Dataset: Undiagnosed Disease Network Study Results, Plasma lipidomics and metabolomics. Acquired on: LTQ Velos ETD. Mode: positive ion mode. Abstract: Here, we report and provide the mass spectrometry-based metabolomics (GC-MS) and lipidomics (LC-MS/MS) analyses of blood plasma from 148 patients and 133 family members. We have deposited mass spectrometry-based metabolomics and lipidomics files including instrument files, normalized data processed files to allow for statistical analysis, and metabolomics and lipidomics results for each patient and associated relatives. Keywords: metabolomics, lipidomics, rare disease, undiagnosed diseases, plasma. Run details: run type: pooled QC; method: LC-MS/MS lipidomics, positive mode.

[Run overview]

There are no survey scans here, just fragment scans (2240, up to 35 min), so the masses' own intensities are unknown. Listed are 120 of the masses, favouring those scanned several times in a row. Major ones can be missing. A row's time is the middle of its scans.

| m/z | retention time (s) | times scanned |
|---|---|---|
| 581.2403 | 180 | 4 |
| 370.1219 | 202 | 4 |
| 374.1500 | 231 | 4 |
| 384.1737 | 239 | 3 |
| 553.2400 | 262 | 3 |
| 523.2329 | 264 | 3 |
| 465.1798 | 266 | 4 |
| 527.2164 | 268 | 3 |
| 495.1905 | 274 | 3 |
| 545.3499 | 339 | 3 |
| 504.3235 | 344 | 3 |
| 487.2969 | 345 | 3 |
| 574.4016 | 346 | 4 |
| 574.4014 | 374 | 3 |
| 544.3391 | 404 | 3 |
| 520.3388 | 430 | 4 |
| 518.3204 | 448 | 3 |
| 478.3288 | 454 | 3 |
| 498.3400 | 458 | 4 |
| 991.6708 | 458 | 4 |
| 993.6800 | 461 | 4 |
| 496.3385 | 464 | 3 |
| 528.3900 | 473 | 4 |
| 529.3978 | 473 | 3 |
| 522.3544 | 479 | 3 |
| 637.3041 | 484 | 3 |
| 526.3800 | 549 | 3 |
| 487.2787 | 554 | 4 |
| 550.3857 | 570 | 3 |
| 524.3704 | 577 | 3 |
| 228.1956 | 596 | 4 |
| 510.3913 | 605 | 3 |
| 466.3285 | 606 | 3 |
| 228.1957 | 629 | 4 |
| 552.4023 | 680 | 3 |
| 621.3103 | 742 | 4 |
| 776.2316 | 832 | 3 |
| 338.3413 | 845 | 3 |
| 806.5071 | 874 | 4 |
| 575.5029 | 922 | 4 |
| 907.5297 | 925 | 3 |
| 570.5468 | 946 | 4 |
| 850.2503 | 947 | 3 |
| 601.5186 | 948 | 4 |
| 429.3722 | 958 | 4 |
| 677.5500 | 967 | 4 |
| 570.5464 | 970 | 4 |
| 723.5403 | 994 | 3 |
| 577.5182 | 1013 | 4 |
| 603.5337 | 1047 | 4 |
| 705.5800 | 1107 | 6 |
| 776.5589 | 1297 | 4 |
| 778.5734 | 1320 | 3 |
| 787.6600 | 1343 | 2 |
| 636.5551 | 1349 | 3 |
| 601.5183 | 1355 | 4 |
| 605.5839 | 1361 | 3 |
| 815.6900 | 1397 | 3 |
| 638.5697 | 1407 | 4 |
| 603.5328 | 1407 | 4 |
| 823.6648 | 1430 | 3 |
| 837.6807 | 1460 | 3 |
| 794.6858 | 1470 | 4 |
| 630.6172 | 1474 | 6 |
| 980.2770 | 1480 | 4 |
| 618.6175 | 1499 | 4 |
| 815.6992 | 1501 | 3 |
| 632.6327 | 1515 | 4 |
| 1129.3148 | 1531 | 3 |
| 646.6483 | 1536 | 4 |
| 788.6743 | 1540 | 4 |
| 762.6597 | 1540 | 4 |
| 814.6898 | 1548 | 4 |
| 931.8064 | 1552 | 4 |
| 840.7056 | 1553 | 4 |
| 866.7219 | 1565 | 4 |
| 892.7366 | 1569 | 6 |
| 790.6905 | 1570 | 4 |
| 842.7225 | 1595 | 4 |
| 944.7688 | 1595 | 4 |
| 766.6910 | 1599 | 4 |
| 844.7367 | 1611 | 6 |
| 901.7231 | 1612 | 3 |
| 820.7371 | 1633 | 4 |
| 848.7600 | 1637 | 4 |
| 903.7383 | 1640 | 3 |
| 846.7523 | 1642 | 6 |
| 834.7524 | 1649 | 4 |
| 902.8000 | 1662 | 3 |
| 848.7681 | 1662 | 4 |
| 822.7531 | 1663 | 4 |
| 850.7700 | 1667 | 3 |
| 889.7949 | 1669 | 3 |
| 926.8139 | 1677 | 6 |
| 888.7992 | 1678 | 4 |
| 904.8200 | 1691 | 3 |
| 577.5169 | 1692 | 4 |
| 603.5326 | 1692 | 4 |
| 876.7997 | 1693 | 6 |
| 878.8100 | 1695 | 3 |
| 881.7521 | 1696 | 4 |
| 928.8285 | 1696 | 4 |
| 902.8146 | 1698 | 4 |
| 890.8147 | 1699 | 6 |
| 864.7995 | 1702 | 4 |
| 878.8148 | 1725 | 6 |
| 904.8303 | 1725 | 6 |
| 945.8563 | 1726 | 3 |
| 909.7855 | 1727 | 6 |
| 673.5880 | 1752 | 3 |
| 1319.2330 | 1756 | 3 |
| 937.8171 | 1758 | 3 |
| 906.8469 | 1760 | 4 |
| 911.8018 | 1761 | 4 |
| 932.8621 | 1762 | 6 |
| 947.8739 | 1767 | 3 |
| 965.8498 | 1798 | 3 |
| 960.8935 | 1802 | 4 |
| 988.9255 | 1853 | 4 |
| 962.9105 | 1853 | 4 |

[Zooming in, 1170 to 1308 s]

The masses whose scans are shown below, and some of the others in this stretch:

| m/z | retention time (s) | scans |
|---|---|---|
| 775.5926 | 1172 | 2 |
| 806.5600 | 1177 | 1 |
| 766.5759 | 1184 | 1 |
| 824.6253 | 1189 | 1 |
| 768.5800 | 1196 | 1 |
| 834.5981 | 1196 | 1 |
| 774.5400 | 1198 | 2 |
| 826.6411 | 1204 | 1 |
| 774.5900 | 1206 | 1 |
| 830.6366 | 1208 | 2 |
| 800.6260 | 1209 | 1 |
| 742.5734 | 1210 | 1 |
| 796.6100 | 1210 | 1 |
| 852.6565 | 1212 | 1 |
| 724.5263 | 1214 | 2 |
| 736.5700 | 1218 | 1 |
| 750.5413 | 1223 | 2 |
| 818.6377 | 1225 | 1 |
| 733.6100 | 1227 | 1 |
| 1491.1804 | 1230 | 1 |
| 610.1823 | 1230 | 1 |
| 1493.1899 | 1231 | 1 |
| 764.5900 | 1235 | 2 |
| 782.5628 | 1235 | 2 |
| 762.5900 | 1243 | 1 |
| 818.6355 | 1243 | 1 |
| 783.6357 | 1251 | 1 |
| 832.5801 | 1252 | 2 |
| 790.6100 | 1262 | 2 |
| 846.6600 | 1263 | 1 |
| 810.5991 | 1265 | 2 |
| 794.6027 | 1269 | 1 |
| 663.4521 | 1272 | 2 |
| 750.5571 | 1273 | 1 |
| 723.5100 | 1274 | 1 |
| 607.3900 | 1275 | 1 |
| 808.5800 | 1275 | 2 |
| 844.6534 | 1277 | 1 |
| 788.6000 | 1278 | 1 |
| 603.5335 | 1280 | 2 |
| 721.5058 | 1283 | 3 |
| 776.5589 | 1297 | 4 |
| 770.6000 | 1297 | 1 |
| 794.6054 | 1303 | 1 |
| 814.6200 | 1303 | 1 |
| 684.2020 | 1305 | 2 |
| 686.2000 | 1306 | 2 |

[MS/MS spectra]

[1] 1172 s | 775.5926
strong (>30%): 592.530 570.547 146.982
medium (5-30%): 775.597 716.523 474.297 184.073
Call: Ion formula probably C42H84N2O8P+. A better scan would help confirm this. (p = 0.78).
Fragment ions: m/z 775.597 C42H84N2O8P+ precursor; m/z 716.523 C39H75NO8P+ (loss of C3H9N); m/z 592.530 C37H70NO4+ (loss of C5H14NO4P); m/z 570.547 C35H72NO4+; m/z 474.297 C24H45NO6P+; m/z 184.073 C5H15NO4P+

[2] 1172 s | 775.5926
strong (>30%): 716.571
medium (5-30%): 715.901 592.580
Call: Likely the lipid PC 34:2 (C42H80NO8P, [M+NH4]+). A better scan would help confirm this. (p = 0.74)

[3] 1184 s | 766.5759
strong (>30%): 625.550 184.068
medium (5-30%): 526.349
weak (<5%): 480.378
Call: Ion formula probably C44H81NO7P+. A better scan would help confirm this. Much of the strong signal is not assigned to this ion.

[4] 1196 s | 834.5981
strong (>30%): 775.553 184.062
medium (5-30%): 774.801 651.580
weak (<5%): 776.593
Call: Ion formula probably C48H85NO8P+. A better scan would help confirm this.

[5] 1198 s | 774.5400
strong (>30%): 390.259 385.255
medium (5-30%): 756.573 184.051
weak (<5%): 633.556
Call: Ion formula probably C45H77NO7P+. A better scan would help confirm this.

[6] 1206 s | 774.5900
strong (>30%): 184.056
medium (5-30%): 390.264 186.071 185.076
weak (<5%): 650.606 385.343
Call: Ion formula probably C46H80NO8+. A better scan would help confirm this.

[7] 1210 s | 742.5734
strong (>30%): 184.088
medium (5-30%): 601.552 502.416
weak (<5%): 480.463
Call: Ion formula probably C42H81NO7P+.

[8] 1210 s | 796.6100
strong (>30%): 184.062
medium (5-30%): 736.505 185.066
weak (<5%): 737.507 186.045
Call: Ion formula probably C46H85NO7P+. What was isolated is the M+2 isotope of that ion.

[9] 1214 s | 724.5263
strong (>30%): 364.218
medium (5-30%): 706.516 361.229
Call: Likely the lipid PE 36:3 (C41H76NO8P, [M+H-H2O]+). A better scan would help confirm this. (p = 0.74).
Fragment ions: m/z 706.516 C41H73NO6P+ (loss of H2O)

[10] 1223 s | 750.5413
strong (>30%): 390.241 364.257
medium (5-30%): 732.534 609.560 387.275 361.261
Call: Tentatively the lipid PE 38:4 (C43H78NO8P, [M+H-H2O]+). A better scan would help confirm this. (p = 0.67).
Fragment ions: m/z 732.534 C43H75NO6P+ (loss of H2O); m/z 609.560 C42H73O2+ (loss of CH4NO5P); m/z 390.241 C19H37NO5P+; m/z 361.261 C22H35NO3+•

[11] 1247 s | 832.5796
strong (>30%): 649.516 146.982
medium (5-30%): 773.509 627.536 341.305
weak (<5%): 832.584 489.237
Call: Tentatively the lipid PC 38:4 (C46H84NO8P, [M+Na]+). (p = 0.50).
Fragment ions: m/z 832.584 C46H84NNaO8P+ precursor; m/z 773.509 C43H75NaO8P+ (loss of C3H9N); m/z 627.536 C41H71O4+; m/z 489.237 C25H39NaO6P+; m/z 341.305 C21H41O3+; m/z 146.982 C2H5NaO4P+

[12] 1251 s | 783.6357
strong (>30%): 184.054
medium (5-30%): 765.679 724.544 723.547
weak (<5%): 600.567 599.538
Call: The ion is C45H88N2O6P+. A better scan would help confirm this.

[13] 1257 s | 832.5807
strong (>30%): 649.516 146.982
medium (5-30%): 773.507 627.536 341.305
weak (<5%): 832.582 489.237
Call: Tentatively the lipid PC 38:4 (C46H84NO8P, [M+Na]+). (p = 0.50).
Fragment ions: m/z 832.582 C46H84NNaO8P+ precursor; m/z 773.507 C43H75NaO8P+ (loss of C3H9N); m/z 627.536 C41H71O4+; m/z 341.305 C21H41O3+; m/z 146.982 C2H5NaO4P+

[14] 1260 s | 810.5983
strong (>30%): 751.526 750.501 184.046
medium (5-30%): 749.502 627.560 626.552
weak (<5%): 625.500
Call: The ion is C46H85NO8P+. A better scan would help confirm this.

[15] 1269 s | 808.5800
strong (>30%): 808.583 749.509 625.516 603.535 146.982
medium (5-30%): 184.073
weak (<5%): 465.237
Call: Ion formula probably C44H84NNaO8P+. (p = 0.64).
Fragment ions: m/z 808.583 C44H84NNaO8P+ precursor; m/z 749.509 C41H75NaO8P+ (loss of C3H9N); m/z 603.535 C39H71O4+; m/z 146.982 C2H5NaO4P+

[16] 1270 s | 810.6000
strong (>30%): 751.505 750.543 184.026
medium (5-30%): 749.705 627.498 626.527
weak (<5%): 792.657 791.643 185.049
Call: Likely the lipid PC 38:4 (C46H84NO8P, [M+H]+). Much of the strong signal is not assigned to this ion.

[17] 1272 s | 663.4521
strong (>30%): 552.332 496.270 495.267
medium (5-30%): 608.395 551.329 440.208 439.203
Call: Likely Tris(2,4-di-tert-butylphenyl)phosphate, CC(C)(C)c1ccc(OP(=O)(Oc2ccc(C(C)(C)C)cc2C(C)(C)C)Oc2ccc(C(C)(C)C)cc2C(C)(C)C)c(C(C)(C)C)c1 (C42H63O4P, [M+H]+).

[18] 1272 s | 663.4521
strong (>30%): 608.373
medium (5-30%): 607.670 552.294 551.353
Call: The ion is C42H64O4P+. A better scan would help confirm this. Much of the strong signal is not assigned to this ion.

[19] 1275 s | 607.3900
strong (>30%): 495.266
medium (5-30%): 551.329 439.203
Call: Ion C38H56O4P+, likely [M+H]+ of C38H55O4P; structure open. (p = 0.88).
Candidates for C38H55O4P [M+H]+, with the chance of each: CC(C)(C)c1ccc(OP(=O)(Oc2ccc(C(C)(C)C)cc2C(C)(C)C)Oc2ccc(C(C)(C)C)cc2C(C)(C)C)cc1 (in silico) 0.16; (2-tert-butylphenyl) bis(2,4-ditert-butylphenyl) phosphate, CC(C)(C)c1ccc(OP(=O)(Oc2ccccc2C(C)(C)C)Oc2ccc(C(C)(C)C)cc2C(C)(C)C)c(C(C)(C)C)c1 0.04; something else 0.80
Fragment ions: m/z 551.329 C34H48O4P+ (loss of C4H8); m/z 495.266 C30H40O4P+ (loss of C8H16); m/z 439.203 C26H32O4P+ (loss of C12H24)

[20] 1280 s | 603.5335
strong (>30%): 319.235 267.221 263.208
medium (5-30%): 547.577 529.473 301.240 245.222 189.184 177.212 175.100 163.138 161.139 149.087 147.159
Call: Ion formula probably C39H71O4+.

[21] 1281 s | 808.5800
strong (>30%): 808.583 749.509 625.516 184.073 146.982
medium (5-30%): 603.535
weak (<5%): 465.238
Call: Ion formula probably C44H84NNaO8P+. (p = 0.64). Likely class: Glycerophospholipids.
Fragment ions: m/z 808.583 C44H84NNaO8P+ precursor; m/z 749.509 C41H75NaO8P+ (loss of C3H9N); m/z 603.535 C39H71O4+; m/z 146.982 C2H5NaO4P+

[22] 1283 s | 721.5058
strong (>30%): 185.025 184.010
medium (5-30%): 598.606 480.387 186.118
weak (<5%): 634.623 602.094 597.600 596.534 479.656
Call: Ion formula probably C38H73O12+. A better scan would help confirm this. Much of the strong signal is not assigned to this ion.

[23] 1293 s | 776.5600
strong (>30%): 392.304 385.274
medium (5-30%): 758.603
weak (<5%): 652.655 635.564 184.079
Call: Ion formula probably C45H79NO7P+. (p = 0.82). Likely class: Glycerophospholipids.
Fragment ions: m/z 385.274 C25H37O3+

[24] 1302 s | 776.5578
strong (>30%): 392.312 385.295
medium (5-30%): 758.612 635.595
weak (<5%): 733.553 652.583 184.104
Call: The ion is C45H79NO7P+. A better scan would help confirm this.

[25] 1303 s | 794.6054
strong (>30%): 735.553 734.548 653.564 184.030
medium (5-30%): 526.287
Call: Ion C46H85NO7P+, likely [M+H]+ of C46H84NO7P; structure open. A better scan would help confirm this. (p = 0.77).
Fragment ions: m/z 735.553 C43H78NO6P+•; m/z 734.548 C43H77NO6P+ (loss of C3H8O); m/z 653.564 C40H78O4P+ (loss of C6H7NO3)

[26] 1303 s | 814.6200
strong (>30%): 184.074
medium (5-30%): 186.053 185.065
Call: Ion formula probably C46H87NO8P+. What was isolated is the M+2 isotope of that ion.

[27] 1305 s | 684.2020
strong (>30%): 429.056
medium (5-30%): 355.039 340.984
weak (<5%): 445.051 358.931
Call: Reads as siloxane background ion. A better scan would help confirm this. (p = 0.93)

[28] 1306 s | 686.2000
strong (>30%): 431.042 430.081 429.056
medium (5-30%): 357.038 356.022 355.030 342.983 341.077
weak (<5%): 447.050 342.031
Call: Reads as siloxane background ion. A better scan would help confirm this. (p = 0.93)

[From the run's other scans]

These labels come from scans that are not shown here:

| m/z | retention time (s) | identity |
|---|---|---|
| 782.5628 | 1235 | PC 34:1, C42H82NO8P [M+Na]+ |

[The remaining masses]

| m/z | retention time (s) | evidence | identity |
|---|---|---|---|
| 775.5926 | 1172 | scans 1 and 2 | likely PC 34:2, C42H80NO8P [M+NH4]+ |
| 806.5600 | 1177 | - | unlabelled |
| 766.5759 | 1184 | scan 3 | tentatively C44H81NO7P+ (the spectrum may be mixed) |
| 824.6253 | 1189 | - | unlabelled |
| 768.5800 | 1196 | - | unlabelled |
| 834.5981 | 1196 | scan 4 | tentatively C48H85NO8P+ |
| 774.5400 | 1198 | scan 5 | tentatively C45H77NO7P+ |
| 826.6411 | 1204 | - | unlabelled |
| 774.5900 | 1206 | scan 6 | tentatively C46H80NO8+ |
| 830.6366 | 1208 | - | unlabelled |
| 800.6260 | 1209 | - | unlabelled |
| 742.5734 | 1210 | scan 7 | tentatively C42H81NO7P+ |
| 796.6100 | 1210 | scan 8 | perhaps an isotope peak of C46H85NO7P+ |
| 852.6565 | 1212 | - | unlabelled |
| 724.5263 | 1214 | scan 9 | likely PE 36:3, C41H76NO8P [M+H-H2O]+ |
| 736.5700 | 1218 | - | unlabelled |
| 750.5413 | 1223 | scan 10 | tentatively PE 38:4, C43H78NO8P [M+H-H2O]+ |
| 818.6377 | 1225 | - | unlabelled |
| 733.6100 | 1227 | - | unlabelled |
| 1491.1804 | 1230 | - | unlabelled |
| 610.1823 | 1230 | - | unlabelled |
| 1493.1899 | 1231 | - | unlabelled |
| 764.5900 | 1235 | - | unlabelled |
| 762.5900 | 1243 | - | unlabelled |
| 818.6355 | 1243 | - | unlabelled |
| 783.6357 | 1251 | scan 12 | probably C45H88N2O6P+ |
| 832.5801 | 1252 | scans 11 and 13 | tentatively PC 38:4, C46H84NO8P [M+Na]+ |
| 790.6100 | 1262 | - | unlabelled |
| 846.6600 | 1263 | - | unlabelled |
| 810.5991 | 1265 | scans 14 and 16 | likely PC 38:4, C46H84NO8P [M+H]+ (the spectrum may be mixed) |
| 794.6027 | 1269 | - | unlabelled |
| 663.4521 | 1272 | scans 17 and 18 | likely Tris(2,4-di-tert-butylphenyl)phosphate, C42H63O4P [M+H]+, usually a lab contaminant |
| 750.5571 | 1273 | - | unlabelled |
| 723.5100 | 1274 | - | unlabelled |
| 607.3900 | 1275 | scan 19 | probably C38H55O4P [M+H]+ |
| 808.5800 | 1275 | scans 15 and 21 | tentatively C44H84NNaO8P+ |
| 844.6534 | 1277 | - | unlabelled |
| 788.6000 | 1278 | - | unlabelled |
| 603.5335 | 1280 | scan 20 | tentatively C39H71O4+ |
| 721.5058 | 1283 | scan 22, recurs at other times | tentatively C38H73O12+ (the spectrum may be mixed) (perhaps background, or a peak's tail) |
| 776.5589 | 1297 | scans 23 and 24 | tentatively C45H79NO7P+ |
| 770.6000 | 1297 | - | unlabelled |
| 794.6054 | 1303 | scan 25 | probably C46H84NO7P [M+H]+ |
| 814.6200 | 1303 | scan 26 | perhaps an isotope peak of C46H87NO8P+ |
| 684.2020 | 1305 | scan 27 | probably a siloxane background ion |
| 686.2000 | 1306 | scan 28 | probably a siloxane background ion |